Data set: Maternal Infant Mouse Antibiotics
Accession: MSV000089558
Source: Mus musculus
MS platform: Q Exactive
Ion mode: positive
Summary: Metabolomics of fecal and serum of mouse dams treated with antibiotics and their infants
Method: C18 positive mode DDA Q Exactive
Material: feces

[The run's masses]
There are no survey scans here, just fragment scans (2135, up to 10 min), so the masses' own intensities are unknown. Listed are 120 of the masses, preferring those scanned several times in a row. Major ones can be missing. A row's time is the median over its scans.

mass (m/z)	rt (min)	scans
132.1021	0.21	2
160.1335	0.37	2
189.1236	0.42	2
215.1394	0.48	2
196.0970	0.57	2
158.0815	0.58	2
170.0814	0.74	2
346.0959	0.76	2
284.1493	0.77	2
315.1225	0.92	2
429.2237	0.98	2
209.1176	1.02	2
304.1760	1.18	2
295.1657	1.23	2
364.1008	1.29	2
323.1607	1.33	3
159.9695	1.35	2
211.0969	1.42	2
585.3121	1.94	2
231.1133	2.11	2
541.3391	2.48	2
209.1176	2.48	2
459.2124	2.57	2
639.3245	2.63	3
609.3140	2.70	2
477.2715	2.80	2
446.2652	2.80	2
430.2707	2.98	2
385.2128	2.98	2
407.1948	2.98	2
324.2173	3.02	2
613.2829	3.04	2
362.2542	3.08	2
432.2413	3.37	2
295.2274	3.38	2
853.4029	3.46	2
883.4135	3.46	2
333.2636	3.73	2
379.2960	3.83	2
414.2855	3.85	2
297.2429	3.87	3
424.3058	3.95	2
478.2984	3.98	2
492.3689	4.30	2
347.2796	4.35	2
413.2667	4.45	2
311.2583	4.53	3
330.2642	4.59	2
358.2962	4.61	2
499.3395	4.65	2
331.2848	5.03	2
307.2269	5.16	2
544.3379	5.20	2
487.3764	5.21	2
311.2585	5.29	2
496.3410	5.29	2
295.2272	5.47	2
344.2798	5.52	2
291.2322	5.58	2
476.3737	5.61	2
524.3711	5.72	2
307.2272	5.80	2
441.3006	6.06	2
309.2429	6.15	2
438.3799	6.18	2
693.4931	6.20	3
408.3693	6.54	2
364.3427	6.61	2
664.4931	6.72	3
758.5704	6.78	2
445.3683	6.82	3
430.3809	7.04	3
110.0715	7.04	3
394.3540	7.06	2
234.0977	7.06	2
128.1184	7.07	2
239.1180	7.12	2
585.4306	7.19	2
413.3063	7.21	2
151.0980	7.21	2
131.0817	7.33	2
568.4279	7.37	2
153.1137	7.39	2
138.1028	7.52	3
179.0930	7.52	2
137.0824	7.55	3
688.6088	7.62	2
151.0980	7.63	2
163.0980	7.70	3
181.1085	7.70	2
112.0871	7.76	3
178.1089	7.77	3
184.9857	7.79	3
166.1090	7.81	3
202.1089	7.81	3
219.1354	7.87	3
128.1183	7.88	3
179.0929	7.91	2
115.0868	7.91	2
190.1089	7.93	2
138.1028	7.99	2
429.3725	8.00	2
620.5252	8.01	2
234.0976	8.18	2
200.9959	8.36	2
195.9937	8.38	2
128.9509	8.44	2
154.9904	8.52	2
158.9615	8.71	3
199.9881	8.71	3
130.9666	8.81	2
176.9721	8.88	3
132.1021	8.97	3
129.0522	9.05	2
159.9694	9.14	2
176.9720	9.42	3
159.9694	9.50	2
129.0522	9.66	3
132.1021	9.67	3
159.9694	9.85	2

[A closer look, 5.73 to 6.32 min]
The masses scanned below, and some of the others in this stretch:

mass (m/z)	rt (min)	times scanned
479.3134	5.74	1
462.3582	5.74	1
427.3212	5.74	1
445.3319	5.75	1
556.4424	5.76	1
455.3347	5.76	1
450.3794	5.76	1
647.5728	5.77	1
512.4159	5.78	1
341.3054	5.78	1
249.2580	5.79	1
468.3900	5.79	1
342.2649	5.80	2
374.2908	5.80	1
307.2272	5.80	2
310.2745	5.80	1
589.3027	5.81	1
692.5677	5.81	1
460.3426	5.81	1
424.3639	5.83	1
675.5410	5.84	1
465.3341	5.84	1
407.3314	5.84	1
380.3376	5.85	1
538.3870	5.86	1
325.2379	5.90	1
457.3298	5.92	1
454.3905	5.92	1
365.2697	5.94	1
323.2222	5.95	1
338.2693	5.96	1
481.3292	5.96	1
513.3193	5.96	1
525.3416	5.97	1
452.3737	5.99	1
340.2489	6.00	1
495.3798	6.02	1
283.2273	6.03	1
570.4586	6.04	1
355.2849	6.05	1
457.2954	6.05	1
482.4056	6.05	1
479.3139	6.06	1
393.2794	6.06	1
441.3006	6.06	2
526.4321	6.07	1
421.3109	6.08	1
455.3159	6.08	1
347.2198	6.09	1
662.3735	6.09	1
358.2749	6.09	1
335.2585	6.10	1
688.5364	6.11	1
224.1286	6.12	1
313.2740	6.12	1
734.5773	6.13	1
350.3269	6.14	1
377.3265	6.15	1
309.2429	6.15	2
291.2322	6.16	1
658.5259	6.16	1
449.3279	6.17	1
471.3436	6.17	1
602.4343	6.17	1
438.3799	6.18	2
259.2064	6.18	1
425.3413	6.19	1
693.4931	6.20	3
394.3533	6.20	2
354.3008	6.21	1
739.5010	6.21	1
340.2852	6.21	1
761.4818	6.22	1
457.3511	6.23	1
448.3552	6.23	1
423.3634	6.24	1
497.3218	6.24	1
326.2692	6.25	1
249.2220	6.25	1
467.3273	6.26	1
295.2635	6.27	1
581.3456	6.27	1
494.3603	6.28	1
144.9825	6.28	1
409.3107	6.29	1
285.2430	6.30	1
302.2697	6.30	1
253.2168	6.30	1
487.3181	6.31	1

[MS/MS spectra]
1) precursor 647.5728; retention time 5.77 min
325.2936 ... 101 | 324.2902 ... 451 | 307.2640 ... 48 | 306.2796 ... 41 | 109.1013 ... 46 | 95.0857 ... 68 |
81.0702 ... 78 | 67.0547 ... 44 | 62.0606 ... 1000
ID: Ion formula C40H75N2O4+; adduct and structure open. Confidence 0.94.
Peak formulas, by exact mass: 62.0606 C2H8NO+; 67.0547 C5H7+; 81.0702 C6H9+; 95.0857 C7H11+; 109.1013 C8H13+; 306.2796 C20H36NO+; 307.2640 C20H35O2+; 324.2902 C20H38NO2+

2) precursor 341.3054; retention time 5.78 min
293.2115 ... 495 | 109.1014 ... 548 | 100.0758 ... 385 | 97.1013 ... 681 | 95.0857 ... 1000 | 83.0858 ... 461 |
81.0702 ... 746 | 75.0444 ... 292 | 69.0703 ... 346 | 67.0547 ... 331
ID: Ion formula C21H41O3+; adduct and structure open. Confidence 1.00.
Possible structures for C21H40O3 [M+H]+ (probability): 0.14 (2-heptadec-8-enyl-1,3-dioxolan-4-yl)methanol, CCCCCCCCC=CCCCCCCCC1OCC(CO)O1; 0.86 something else
Peak formulas, by exact mass: 67.0547 C5H7+; 69.0703 C5H9+; 75.0444 C3H7O2+; 81.0702 C6H9+; 83.0858 C6H11+; 95.0857 C7H11+; 97.1013 C7H13+; 109.1014 C8H13+

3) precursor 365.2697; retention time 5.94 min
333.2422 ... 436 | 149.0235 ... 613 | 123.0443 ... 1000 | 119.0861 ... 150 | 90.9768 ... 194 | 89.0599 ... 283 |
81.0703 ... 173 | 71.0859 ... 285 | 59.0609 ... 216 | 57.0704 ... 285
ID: Ion C22H37O4+, likely [M+H]+ of C22H36O4; structure open. Confidence 0.96.
Peak formulas, by exact mass: 57.0704 C4H9+; 71.0859 C5H11+; 81.0703 C6H9+; 119.0861 C9H11+; 123.0443 C7H7O2+; 149.0235 C8H5O3+; 333.2422 C21H33O3+ loss of CH4O

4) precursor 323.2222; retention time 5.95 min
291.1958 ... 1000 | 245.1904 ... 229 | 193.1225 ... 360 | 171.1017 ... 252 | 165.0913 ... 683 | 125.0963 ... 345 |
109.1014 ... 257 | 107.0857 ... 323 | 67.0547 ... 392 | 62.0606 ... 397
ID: A weak lead: FA 18:4;O2 methyl ester, C19H30O4, [M+H]+. Confidence 0.51.
Peak formulas, by exact mass: 67.0547 C5H7+; 107.0857 C8H11+; 109.1014 C8H13+; 125.0963 C8H13O+; 165.0913 C10H13O2+; 171.1017 C9H15O3+; 193.1225 C12H17O2+; 245.1904 C17H25O+ loss of C2H6O3; 291.1958 C18H27O3+ loss of CH4O

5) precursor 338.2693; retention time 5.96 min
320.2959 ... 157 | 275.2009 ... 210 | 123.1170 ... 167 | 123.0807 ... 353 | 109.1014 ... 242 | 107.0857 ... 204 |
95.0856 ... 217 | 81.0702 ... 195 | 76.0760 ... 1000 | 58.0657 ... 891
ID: Ion formula C20H36NO3+; adduct and structure open. Confidence 1.00.
Peak formulas, by exact mass: 58.0657 C3H8N+; 76.0760 C3H10NO+; 81.0702 C6H9+; 95.0856 C7H11+; 107.0857 C8H11+; 109.1014 C8H13+; 123.0807 C8H11O+; 123.1170 C9H15+; 275.2009 C18H27O2+

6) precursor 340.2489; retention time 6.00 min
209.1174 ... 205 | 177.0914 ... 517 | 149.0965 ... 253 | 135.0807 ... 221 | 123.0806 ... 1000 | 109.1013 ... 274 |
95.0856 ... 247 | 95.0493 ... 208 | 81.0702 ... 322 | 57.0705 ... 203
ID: Appears at about the same time as scan 4, and together they fit one molecule, C19H30O4, as [M+H]+ there and [M+NH4]+ here. That would make the ion C19H34NO4+.
Peak formulas, by exact mass: 57.0705 C4H9+; 81.0702 C6H9+; 95.0493 C6H7O+; 95.0856 C7H11+; 109.1013 C8H13+; 123.0806 C8H11O+; 135.0807 C9H11O+; 149.0965 C10H13O+; 177.0914 C11H13O2+; 209.1174 C12H17O3+

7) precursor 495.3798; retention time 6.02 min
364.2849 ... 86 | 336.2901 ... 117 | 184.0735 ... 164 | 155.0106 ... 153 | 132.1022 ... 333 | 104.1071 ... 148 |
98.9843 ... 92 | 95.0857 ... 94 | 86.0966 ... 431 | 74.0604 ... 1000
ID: Ion C28H51N2O5+, likely [M+H]+ of C28H50N2O5; structure open. Confidence 0.95. Class: Carboxylic acids and derivatives.
Possible structures for C28H50N2O5 [M+H]+ (probability): 0.06 CCCCCC=CCC=CCCCCCCCC(=O)NC(C(=O)NC(C(=O)O)C(C)O)C(C)CC (in silico); 0.03 CCCCCC=CCC=CCCCCCCCC(=O)NC(C(=O)NC(C(=O)O)C(C)CC)C(C)O (in silico); 0.03 CCCCCC=CCC=CCCCCCCCC(=O)NC(CC(C)C)C(=O)NC(C(=O)O)C(C)O (in silico); 0.88 something else
Peak formulas, by exact mass: 74.0604 C3H8NO+; 86.0966 C5H12N+; 95.0857 C7H11+; 104.1071 C5H14NO+; 132.1022 C6H14NO2+; 336.2901 C21H38NO2+; 364.2849 C22H38NO3+

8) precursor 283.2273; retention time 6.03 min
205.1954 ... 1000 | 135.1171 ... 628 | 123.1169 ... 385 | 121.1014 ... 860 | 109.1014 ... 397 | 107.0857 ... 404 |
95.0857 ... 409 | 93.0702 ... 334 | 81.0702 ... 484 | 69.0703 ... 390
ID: Ion formula C17H31O3+; adduct and structure open. Confidence 0.99.
Peak formulas, by exact mass: 69.0703 C5H9+; 81.0702 C6H9+; 93.0702 C7H9+; 95.0857 C7H11+; 107.0857 C8H11+; 109.1014 C8H13+; 123.1169 C9H15+; 135.1171 C10H15+; 205.1954 C15H25+ loss of C2H6O3

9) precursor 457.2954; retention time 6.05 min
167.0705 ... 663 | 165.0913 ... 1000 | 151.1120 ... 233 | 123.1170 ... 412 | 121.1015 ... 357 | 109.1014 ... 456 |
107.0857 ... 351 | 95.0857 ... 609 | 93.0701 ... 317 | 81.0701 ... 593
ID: Ion formula probably C28H41O5+. Confidence 0.78.
Peak formulas, by exact mass: 81.0701 C6H9+; 93.0701 C7H9+; 95.0857 C7H11+; 107.0857 C8H11+; 109.1014 C8H13+; 123.1170 C9H15+; 151.1120 C10H15O+; 165.0913 C10H13O2+; 167.0705 C9H11O3+

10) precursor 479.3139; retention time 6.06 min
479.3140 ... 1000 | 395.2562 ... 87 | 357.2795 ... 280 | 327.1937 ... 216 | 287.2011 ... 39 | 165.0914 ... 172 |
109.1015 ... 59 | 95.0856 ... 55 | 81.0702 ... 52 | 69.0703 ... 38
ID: Ion formula probably C29H44NaO4+. Confidence 0.52.
Peak formulas, by exact mass: 69.0703 C5H9+; 81.0702 C6H9+; 95.0856 C7H11+; 109.1015 C8H13+; 165.0914 C10H13O2+; 287.2011 C19H27O2+; 327.1937 C19H28NaO3+; 357.2795 C24H37O2+; 395.2562 C24H36NaO3+ loss of C5H8O; 479.3140 precursor

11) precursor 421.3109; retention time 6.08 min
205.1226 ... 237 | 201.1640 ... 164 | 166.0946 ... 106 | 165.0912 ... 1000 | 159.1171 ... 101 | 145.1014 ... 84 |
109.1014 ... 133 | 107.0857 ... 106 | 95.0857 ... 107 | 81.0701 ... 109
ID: Ion formula probably C29H41O2+. Confidence 0.76.
Possible structures (probability): 0.19 CC(C)=CCCC(C)=CC=CC(C)=CC=CC1(C)CCc2c(C)c(O)c(C)c(C)c2O1 as [M+H]+; 0.05 COc1cc(C)c(OC)c(CC=C(C)CC(O)C=C(C)CCC=C(C)C(O)CC=C(C)C)c1 as [M+H-2H2O]+ (in silico); 0.03 CC(=CCCC(C)=CCCC1(C)CCc2c(C)c(O)c(C)c(C)c2O1)CCC=C(CO)CO as [M+H-2H2O]+; 0.73 something else
Peak formulas, by exact mass: 81.0701 C6H9+; 95.0857 C7H11+; 107.0857 C8H11+; 109.1014 C8H13+; 145.1014 C11H13+; 159.1171 C12H15+; 165.0912 C10H13O2+; 201.1640 C15H21+; 205.1226 C13H17O2+

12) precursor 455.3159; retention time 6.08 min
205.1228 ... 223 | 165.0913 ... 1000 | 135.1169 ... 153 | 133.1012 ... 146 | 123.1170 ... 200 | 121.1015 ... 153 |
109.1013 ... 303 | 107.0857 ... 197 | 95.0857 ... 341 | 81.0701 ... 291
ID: Tentatively 13'-carboxy-alpha-tocotrienol, CC(=CCCC(C)=CCCC1(C)CCc2c(C)c(O)c(C)c(C)c2O1)CCC=C(C)C(=O)O or a related isomer (C29H42O4, [M+H]+). Confidence 0.52.
Possible structures for C29H42O4 [M+H]+ (probability): 0.34 13'-carboxy-alpha-tocotrienol, CC(=CCCC(C)=CCCC1(C)CCc2c(C)c(O)c(C)c(C)c2O1)CCC=C(C)C(=O)O; 0.07 CC(=CCCC1(C)CCc2cc(O)c(C)c(C)c2O1)CCC=C(C)CC(C)C=C(C)C(=O)O; 0.59 something else
Peak formulas, by exact mass: 81.0701 C6H9+; 95.0857 C7H11+; 107.0857 C8H11+; 109.1013 C8H13+; 123.1170 C9H15+; 133.1012 C10H13+; 135.1169 C10H15+; 165.0913 C10H13O2+; 205.1228 C13H17O2+

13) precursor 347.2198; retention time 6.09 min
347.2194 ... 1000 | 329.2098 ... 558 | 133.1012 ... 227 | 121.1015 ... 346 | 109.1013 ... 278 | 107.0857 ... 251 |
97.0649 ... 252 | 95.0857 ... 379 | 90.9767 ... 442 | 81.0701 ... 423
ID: Ion formula C19H32NaO4+; adduct and structure open. Another ion of the same compound would help confirm this. Confidence 0.98.
Peak formulas, by exact mass: 81.0701 C6H9+; 95.0857 C7H11+; 97.0649 C6H9O+; 107.0857 C8H11+; 109.1013 C8H13+; 133.1012 C10H13+; 329.2098 C19H30NaO3+ loss of H2O; 347.2194 precursor

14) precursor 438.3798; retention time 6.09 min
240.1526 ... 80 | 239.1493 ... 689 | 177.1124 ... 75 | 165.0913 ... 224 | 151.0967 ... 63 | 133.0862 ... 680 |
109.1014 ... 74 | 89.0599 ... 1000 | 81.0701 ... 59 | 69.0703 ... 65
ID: Ion C23H52NO6+, likely [M+NH4]+ of C23H48O6; structure open. Confidence 0.87. Class: Organooxygen compounds.
Possible structures for C23H48O6 [M+NH4]+ (probability): 0.13 2-[2-[2-[2-(2-tridecoxyethoxy)ethoxy]ethoxy]ethoxy]ethanol, CCCCCCCCCCCCCOCCOCCOCCOCCOCCO; 0.08 CCCCCCCCCCCC(C)OCCOCCOCCOCCOCCO (in silico); 0.03 CCCCCCCC(CCCCC)OCCOCCOCCOCCOCCO; 0.76 something else
Peak formulas, by exact mass: 69.0703 C5H9+; 81.0701 C6H9+; 109.1014 C8H13+; 151.0967 C6H15O4+; 165.0913 C10H13O2+; 239.1493 C10H23O6+

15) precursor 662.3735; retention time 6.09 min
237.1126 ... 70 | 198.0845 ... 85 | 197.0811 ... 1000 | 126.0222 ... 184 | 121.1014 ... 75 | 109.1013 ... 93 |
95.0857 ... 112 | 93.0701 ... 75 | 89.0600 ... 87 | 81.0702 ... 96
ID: Ion formula probably C36H56NO8S+. Confidence 0.71.
Peak formulas, by exact mass: 81.0702 C6H9+; 93.0701 C7H9+; 95.0857 C7H11+; 109.1013 C8H13+; 126.0222 C2H8NO3S+; 197.0811 C10H13O4+; 237.1126 C13H17O4+

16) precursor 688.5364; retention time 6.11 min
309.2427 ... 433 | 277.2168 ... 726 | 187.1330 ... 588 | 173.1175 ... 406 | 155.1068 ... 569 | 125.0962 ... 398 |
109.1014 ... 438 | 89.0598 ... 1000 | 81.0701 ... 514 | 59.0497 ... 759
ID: Ion formula probably C38H74NO9+. The call may need more than this one scan. Confidence 0.57.
Peak formulas, by exact mass: 59.0497 C3H7O+; 81.0701 C6H9+; 109.1014 C8H13+; 125.0962 C8H13O+; 155.1068 C9H15O2+; 173.1175 C9H17O3+; 187.1330 C10H19O3+; 277.2168 C18H29O2+; 309.2427 C19H33O3+

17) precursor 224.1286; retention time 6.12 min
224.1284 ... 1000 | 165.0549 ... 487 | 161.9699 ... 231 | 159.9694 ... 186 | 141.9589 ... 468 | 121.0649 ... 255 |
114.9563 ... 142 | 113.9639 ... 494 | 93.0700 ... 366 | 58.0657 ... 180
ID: Ion formula probably C12H18NO3+.

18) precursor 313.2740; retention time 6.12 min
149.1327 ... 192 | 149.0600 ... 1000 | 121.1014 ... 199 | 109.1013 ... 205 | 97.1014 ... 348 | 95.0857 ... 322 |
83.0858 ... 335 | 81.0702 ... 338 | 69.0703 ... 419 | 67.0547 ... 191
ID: Ion formula C19H37O3+; adduct and structure open. Confidence 1.00. Class: Fatty Acyls.
Peak formulas, by exact mass: 67.0547 C5H7+; 69.0703 C5H9+; 81.0702 C6H9+; 83.0858 C6H11+; 95.0857 C7H11+; 97.1014 C7H13+; 109.1013 C8H13+; 149.1327 C11H17+

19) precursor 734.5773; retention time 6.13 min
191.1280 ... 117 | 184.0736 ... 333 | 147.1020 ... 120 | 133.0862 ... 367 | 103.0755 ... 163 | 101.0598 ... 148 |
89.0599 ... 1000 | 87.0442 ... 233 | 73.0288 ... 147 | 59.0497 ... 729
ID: Formula candidates: C40H80NO10+, score 0.53. Assuming C40H80NO10+: assigned product ions: 191.1280 C9H19O4+, 147.1020 C7H15O3+, 103.0755 C5H11O2+, 101.0598 C5H9O2+, 87.0442 C4H7O2+, 73.0288 C3H5O2+, 59.0497 C3H7O+.

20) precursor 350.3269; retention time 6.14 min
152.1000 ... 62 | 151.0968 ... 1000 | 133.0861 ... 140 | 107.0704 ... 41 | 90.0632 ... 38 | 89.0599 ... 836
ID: Tentatively 2-[2-(2-tridecoxyethoxy)ethoxy]ethanol, CCCCCCCCCCCCCOCCOCCOCCO or a related isomer (C19H40O4, [M+NH4]+). Confidence 0.50. Class: Organooxygen compounds.
Peak formulas, by exact mass: 107.0704 C4H11O3+; 151.0968 C6H15O4+

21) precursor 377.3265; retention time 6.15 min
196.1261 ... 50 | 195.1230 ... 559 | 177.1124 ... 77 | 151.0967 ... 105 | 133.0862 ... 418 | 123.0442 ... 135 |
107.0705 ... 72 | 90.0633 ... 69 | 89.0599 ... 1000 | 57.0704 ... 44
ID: Tentatively 2-[2-[2-(2-tridecoxyethoxy)ethoxy]ethoxy]ethanol, CCCCCCCCCCCCCOCCOCCOCCOCCO or a related isomer (C21H44O5, [M+H]+). Confidence 0.59. Class: Organooxygen compounds.
Peak formulas, by exact mass: 57.0704 C4H9+; 107.0705 C4H11O3+; 151.0967 C6H15O4+; 195.1230 C8H19O5+

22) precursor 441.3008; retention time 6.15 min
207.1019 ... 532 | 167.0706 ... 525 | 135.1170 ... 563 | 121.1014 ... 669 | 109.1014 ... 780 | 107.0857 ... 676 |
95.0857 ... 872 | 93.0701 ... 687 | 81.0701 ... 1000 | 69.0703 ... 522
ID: Ion formula C28H41O4+; adduct and structure open. This scan alone may not settle the call. Confidence 0.97.
Peak formulas, by exact mass: 69.0703 C5H9+; 81.0701 C6H9+; 93.0701 C7H9+; 95.0857 C7H11+; 107.0857 C8H11+; 109.1014 C8H13+; 135.1170 C10H15+; 167.0706 C9H11O3+; 207.1019 C12H15O3+

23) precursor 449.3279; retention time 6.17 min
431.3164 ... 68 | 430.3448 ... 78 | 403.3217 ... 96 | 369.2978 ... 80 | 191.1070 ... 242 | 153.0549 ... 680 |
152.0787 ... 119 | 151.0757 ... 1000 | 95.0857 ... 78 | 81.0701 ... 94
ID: Formula candidates: C27H45O5+, score 0.73. Assuming C27H45O5+: assigned product ions: 431.3164 C27H43O4+, 403.3217 C26H43O3+, 191.1070 C12H15O2+, 153.0549 C8H9O3+, 151.0757 C9H11O2+, 95.0857 C7H11+, 81.0701 C6H9+.

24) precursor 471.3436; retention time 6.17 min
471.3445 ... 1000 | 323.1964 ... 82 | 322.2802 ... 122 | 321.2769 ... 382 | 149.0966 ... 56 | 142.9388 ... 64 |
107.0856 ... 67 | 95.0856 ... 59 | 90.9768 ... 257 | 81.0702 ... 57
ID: Ion formula probably C28H48NaO4+. This scan alone may not settle the call. Confidence 0.68.
Peak formulas, by exact mass: 81.0702 C6H9+; 95.0856 C7H11+; 107.0856 C8H11+; 149.0966 C10H13O+; 321.2769 C19H38NaO2+; 471.3445 precursor

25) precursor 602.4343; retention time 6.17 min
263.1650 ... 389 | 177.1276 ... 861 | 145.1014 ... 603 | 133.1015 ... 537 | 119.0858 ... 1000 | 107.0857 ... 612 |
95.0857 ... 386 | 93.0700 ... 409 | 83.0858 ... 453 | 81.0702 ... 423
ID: Formula candidates: C36H61NO4P+, score 0.25. Small ions: 145.1014 C11H13+, 133.1015 C10H13+, 119.0858 C9H11+, 107.0857 C8H11+, 95.0857 C7H11+, 93.0700 C7H9+, 83.0858 C6H11+, 81.0702 C6H9+.

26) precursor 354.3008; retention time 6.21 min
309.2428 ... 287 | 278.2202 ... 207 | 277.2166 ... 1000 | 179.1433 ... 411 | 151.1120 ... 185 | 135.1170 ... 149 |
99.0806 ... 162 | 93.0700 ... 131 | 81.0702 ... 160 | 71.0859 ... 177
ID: Ion C21H40NO3+, likely [M+NH4]+ of C21H36O3; structure open. Confidence 0.71.
Possible structures for C21H36O3 [M+NH4]+ (probability): 0.07 CCCCCc1ccc(CCCCCCCCCCCC(=O)O)o1 (in silico); 0.07 propan-2-yl 9-(5-pentylfuran-2-yl)nonanoate, CCCCCc1ccc(CCCCCCCCC(=O)OC(C)C)o1; 0.86 something else
Peak formulas, by exact mass: 71.0859 C5H11+; 81.0702 C6H9+; 93.0700 C7H9+; 99.0806 C6H11O+; 135.1170 C10H15+; 151.1120 C10H15O+; 179.1433 C12H19O+; 277.2166 C18H29O2+; 309.2428 C19H33O3+ loss of C2H7N

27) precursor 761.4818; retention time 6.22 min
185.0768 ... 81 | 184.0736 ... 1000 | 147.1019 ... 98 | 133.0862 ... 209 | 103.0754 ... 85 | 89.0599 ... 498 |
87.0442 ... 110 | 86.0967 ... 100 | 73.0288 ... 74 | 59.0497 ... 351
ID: Small ions: 147.1019 C7H15O3+, 133.0862 C6H13O3+, 103.0754 C5H11O2+, 89.0599 C4H9O2+, 87.0442 C4H7O2+, 86.0967 C5H12N+, 73.0288 C3H5O2+, 59.0497 C3H7O+. Often a marker: 133.0862 (polyethylene glycol unit), 89.0599 (polyethylene glycol unit); isomers are possible.

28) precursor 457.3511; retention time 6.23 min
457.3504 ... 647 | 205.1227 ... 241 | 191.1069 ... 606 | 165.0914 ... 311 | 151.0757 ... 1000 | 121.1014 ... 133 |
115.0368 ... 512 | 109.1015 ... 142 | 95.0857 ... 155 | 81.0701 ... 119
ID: Small ions: 165.0914 C10H13O2+, 151.0757 C9H11O2+, 109.1015 C8H13+, 95.0857 C7H11+, 81.0701 C6H9+.

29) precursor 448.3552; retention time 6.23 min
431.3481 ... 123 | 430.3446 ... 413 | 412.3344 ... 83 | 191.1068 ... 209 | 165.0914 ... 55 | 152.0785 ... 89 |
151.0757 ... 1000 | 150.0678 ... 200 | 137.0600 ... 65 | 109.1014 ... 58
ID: Formula candidates: C24H51NO4P+, score 0.47; C26H46N3O3+, score 0.09. Mass differences fit H2O to 430.3446. Small ions: 165.0914 C10H13O2+, 151.0757 C9H11O2+, 137.0600 C8H9O2+, 109.1014 C8H13+.

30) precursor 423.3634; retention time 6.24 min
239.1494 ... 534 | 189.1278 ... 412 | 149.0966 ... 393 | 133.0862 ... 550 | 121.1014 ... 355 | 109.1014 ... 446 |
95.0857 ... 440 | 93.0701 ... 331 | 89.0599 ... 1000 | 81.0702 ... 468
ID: Ion formula probably C30H47O+. Another ion of the same compound would help confirm this. Confidence 0.73.
Peak formulas, by exact mass: 81.0702 C6H9+; 93.0701 C7H9+; 95.0857 C7H11+; 109.1014 C8H13+; 149.0966 C10H13O+; 189.1278 C13H17O+

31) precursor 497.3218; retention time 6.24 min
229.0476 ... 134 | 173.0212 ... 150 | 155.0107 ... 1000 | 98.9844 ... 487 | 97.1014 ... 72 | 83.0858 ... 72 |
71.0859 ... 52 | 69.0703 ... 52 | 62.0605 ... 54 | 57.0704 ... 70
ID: Small ions: 97.1014 C7H13+, 83.0858 C6H11+, 71.0859 C5H11+, 69.0703 C5H9+, 62.0605 C2H8NO+, 57.0704 C4H9+.

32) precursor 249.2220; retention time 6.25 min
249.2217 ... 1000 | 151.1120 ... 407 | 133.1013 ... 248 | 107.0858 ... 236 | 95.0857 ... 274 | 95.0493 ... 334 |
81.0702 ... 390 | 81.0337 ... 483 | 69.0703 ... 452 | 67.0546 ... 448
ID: Ion formula C17H29O+; adduct and structure open. Confidence 1.00.
Peak formulas, by exact mass: 67.0546 C5H7+; 69.0703 C5H9+; 81.0337 C5H5O+; 81.0702 C6H9+; 95.0493 C6H7O+; 95.0857 C7H11+; 107.0858 C8H11+; 133.1013 C10H13+; 151.1120 C10H15O+ loss of C7H14; 249.2217 precursor

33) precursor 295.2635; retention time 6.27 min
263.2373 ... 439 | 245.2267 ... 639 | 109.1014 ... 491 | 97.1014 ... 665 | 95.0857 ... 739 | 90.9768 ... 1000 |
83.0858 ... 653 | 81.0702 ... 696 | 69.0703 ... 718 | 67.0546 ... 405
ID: Ion formula C19H35O2+; adduct and structure open. Confidence 1.00. Class: Fatty Acyls.
Peak formulas, by exact mass: 67.0546 C5H7+; 69.0703 C5H9+; 81.0702 C6H9+; 83.0858 C6H11+; 95.0857 C7H11+; 97.1014 C7H13+; 109.1014 C8H13+; 245.2267 C18H29+; 263.2373 C18H31O+ loss of CH4O

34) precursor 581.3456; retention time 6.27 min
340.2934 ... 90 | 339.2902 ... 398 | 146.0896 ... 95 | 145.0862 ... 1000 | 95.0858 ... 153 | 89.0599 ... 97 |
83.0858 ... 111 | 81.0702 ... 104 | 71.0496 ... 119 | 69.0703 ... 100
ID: Ion C28H54O10P+, likely [M+H]+ of C28H53O10P; structure open. Confidence 0.93. Class: Glycerophospholipids.
Peak formulas, by exact mass: 69.0703 C5H9+; 71.0496 C4H7O+; 81.0702 C6H9+; 83.0858 C6H11+; 89.0599 C4H9O2+; 95.0858 C7H11+; 145.0862 C7H13O3+; 339.2902 C21H39O3+

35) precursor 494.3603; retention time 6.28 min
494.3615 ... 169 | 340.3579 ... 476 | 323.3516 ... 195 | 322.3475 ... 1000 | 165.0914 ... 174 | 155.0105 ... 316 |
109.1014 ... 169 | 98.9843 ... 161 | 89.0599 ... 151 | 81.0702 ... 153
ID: Likely the lipid LPE O-20:1 (C25H52NO6P, [M+H]+). Confidence 0.75.
Peak formulas, by exact mass: 81.0702 C6H9+; 98.9843 H4O4P+; 109.1014 C8H13+; 155.0105 C3H8O5P+; 165.0914 C10H13O2+; 322.3475 C22H44N+; 340.3579 C22H46NO+; 494.3615 precursor

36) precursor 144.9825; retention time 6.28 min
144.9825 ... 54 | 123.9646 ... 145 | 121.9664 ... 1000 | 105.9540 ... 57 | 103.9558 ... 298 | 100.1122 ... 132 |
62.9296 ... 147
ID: Reads as inorganic or metal-containing ion. Confidence 0.80.

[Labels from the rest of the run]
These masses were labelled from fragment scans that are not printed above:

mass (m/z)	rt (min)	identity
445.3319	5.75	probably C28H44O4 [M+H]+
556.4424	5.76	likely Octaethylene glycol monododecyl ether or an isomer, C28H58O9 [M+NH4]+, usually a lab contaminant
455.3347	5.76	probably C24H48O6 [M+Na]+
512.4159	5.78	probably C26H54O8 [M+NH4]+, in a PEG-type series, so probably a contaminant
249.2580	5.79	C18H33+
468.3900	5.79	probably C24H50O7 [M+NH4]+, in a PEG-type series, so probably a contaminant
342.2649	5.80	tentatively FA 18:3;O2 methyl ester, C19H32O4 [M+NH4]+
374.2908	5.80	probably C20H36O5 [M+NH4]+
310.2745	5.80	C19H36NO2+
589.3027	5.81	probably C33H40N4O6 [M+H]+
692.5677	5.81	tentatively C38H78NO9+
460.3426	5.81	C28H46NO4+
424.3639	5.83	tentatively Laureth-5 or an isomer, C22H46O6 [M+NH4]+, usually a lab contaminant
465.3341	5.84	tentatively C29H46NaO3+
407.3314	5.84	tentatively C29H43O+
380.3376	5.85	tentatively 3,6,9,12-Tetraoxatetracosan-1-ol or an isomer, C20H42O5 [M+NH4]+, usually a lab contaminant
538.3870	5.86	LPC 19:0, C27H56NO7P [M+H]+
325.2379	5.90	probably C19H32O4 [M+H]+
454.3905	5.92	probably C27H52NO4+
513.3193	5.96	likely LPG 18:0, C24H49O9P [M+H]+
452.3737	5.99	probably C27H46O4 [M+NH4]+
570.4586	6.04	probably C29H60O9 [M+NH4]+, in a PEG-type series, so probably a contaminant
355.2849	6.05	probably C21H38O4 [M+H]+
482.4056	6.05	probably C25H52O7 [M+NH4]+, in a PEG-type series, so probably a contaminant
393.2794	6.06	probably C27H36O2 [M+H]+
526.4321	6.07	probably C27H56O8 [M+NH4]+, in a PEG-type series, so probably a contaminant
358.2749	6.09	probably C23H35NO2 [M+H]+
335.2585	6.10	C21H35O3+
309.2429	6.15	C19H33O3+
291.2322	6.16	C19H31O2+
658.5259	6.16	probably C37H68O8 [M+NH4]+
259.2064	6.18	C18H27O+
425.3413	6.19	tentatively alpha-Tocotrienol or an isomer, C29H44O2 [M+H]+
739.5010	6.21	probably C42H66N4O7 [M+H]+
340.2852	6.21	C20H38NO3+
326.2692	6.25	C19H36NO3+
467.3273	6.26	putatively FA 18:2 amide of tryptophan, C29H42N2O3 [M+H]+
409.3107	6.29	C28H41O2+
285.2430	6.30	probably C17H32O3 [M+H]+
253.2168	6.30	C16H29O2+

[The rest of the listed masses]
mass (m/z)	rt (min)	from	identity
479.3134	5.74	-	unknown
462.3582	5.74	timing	probably [M+NH4]+ of the molecule that gives 445.3319 (C28H44O4)
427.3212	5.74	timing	probably [M+H-H2O]+ of the molecule that gives 445.3319 (C28H44O4)
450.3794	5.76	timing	probably [M+NH4]+ of the molecule that gives 455.3347 (C24H48O6)
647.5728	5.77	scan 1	C40H75N2O4+
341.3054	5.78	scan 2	C21H41O3+
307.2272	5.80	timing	probably [M+H-H2O]+ of the molecule that gives 342.2649 (tentatively FA 18:3;O2 methyl ester)
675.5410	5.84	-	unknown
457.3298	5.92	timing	probably [M+Na]+ of the molecule that gives 452.3737 (C27H46O4)
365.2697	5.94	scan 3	probably C22H36O4 [M+H]+
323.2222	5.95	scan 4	tentatively FA 18:4;O2 methyl ester, C19H30O4 [M+H]+
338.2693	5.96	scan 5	C20H36NO3+
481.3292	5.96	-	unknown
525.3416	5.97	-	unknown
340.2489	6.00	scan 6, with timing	probably [M+NH4]+ of the molecule that gives 323.2222 (tentatively FA 18:4;O2 methyl ester)
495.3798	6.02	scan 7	probably C28H50N2O5 [M+H]+
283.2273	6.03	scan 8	C17H31O3+
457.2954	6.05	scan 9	tentatively C28H41O5+
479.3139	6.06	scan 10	tentatively C29H44NaO4+
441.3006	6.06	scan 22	probably C28H41O4+
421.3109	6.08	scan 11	tentatively C29H41O2+
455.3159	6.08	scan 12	tentatively 13'-carboxy-alpha-tocotrienol or an isomer, C29H42O4 [M+H]+
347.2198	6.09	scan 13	probably C19H32NaO4+
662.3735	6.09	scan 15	tentatively C36H56NO8S+
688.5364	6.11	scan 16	tentatively C38H74NO9+
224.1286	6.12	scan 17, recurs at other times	tentatively C12H18NO3+ (perhaps background, or a peak's tail)
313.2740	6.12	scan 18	C19H37O3+
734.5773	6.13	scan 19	unknown
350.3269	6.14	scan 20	tentatively 2-[2-(2-tridecoxyethoxy)ethoxy]ethanol or an isomer, C19H40O4 [M+NH4]+, usually a lab contaminant
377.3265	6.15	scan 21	tentatively 2-[2-[2-(2-tridecoxyethoxy)ethoxy]ethoxy]ethanol or an isomer, C21H44O5 [M+H]+, usually a lab contaminant
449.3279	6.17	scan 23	unknown
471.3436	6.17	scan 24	tentatively C28H48NaO4+
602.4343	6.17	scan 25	unknown
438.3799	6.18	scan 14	probably C23H48O6 [M+NH4]+, in a PEG-type series, so probably a contaminant
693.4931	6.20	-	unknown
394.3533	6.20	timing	probably [M+NH4]+ of the molecule that gives 377.3265 (C21H44O5), usually a lab contaminant
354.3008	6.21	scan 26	probably C21H36O3 [M+NH4]+
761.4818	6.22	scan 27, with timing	probably [M+Na]+ of the molecule that gives 739.5010 (C42H66N4O7)
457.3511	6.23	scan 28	unknown
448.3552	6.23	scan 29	unknown
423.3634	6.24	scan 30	tentatively C30H47O+
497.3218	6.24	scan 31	unknown
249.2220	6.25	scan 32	C17H29O+
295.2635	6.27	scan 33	C19H35O2+
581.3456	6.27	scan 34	probably C28H53O10P [M+H]+
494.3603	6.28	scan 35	likely LPE O-20:1, C25H52NO6P [M+H]+
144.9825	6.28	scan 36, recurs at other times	probably an inorganic or metal-containing ion (perhaps background, or a peak's tail)
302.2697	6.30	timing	probably [M+NH4]+ of the molecule that gives 285.2430 (C17H32O3)
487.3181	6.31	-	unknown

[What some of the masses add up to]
- At 5.75 min, 3 masses probably come from one molecule, C28H44O4: 445.3319 [M+H]+, 462.3582 [M+NH4]+ and 427.3212 [M+H-H2O]+.
- At 5.76 min, 2 masses probably come from one molecule, C24H48O6: 455.3347 [M+Na]+ and 450.3794 [M+NH4]+.
- At 5.80 min, 2 masses probably come from one molecule, tentatively FA 18:3;O2 methyl ester (C19H32O4): 342.2649 [M+NH4]+ and 307.2272 [M+H-H2O]+.
- At 5.95 min, 2 masses probably come from one molecule, tentatively FA 18:4;O2 methyl ester (C19H30O4): 323.2222 [M+H]+ and 340.2489 [M+NH4]+.
- At 5.99 min, 2 masses probably come from one molecule, C27H46O4: 452.3737 [M+NH4]+ and 457.3298 [M+Na]+.
- At 6.15 min, 2 masses probably come from one molecule, tentatively 2-[2-[2-(2-tridecoxyethoxy)ethoxy]ethoxy]ethanol or an isomer (C21H44O5), usually a lab contaminant: 377.3265 [M+H]+ and 394.3533 [M+NH4]+.
- At 6.21 min, 2 masses probably come from one molecule, C42H66N4O7: 739.5010 [M+H]+ and 761.4818 [M+Na]+.
- At 6.30 min, 2 masses probably come from one molecule, C17H32O3: 285.2430 [M+H]+ and 302.2697 [M+NH4]+.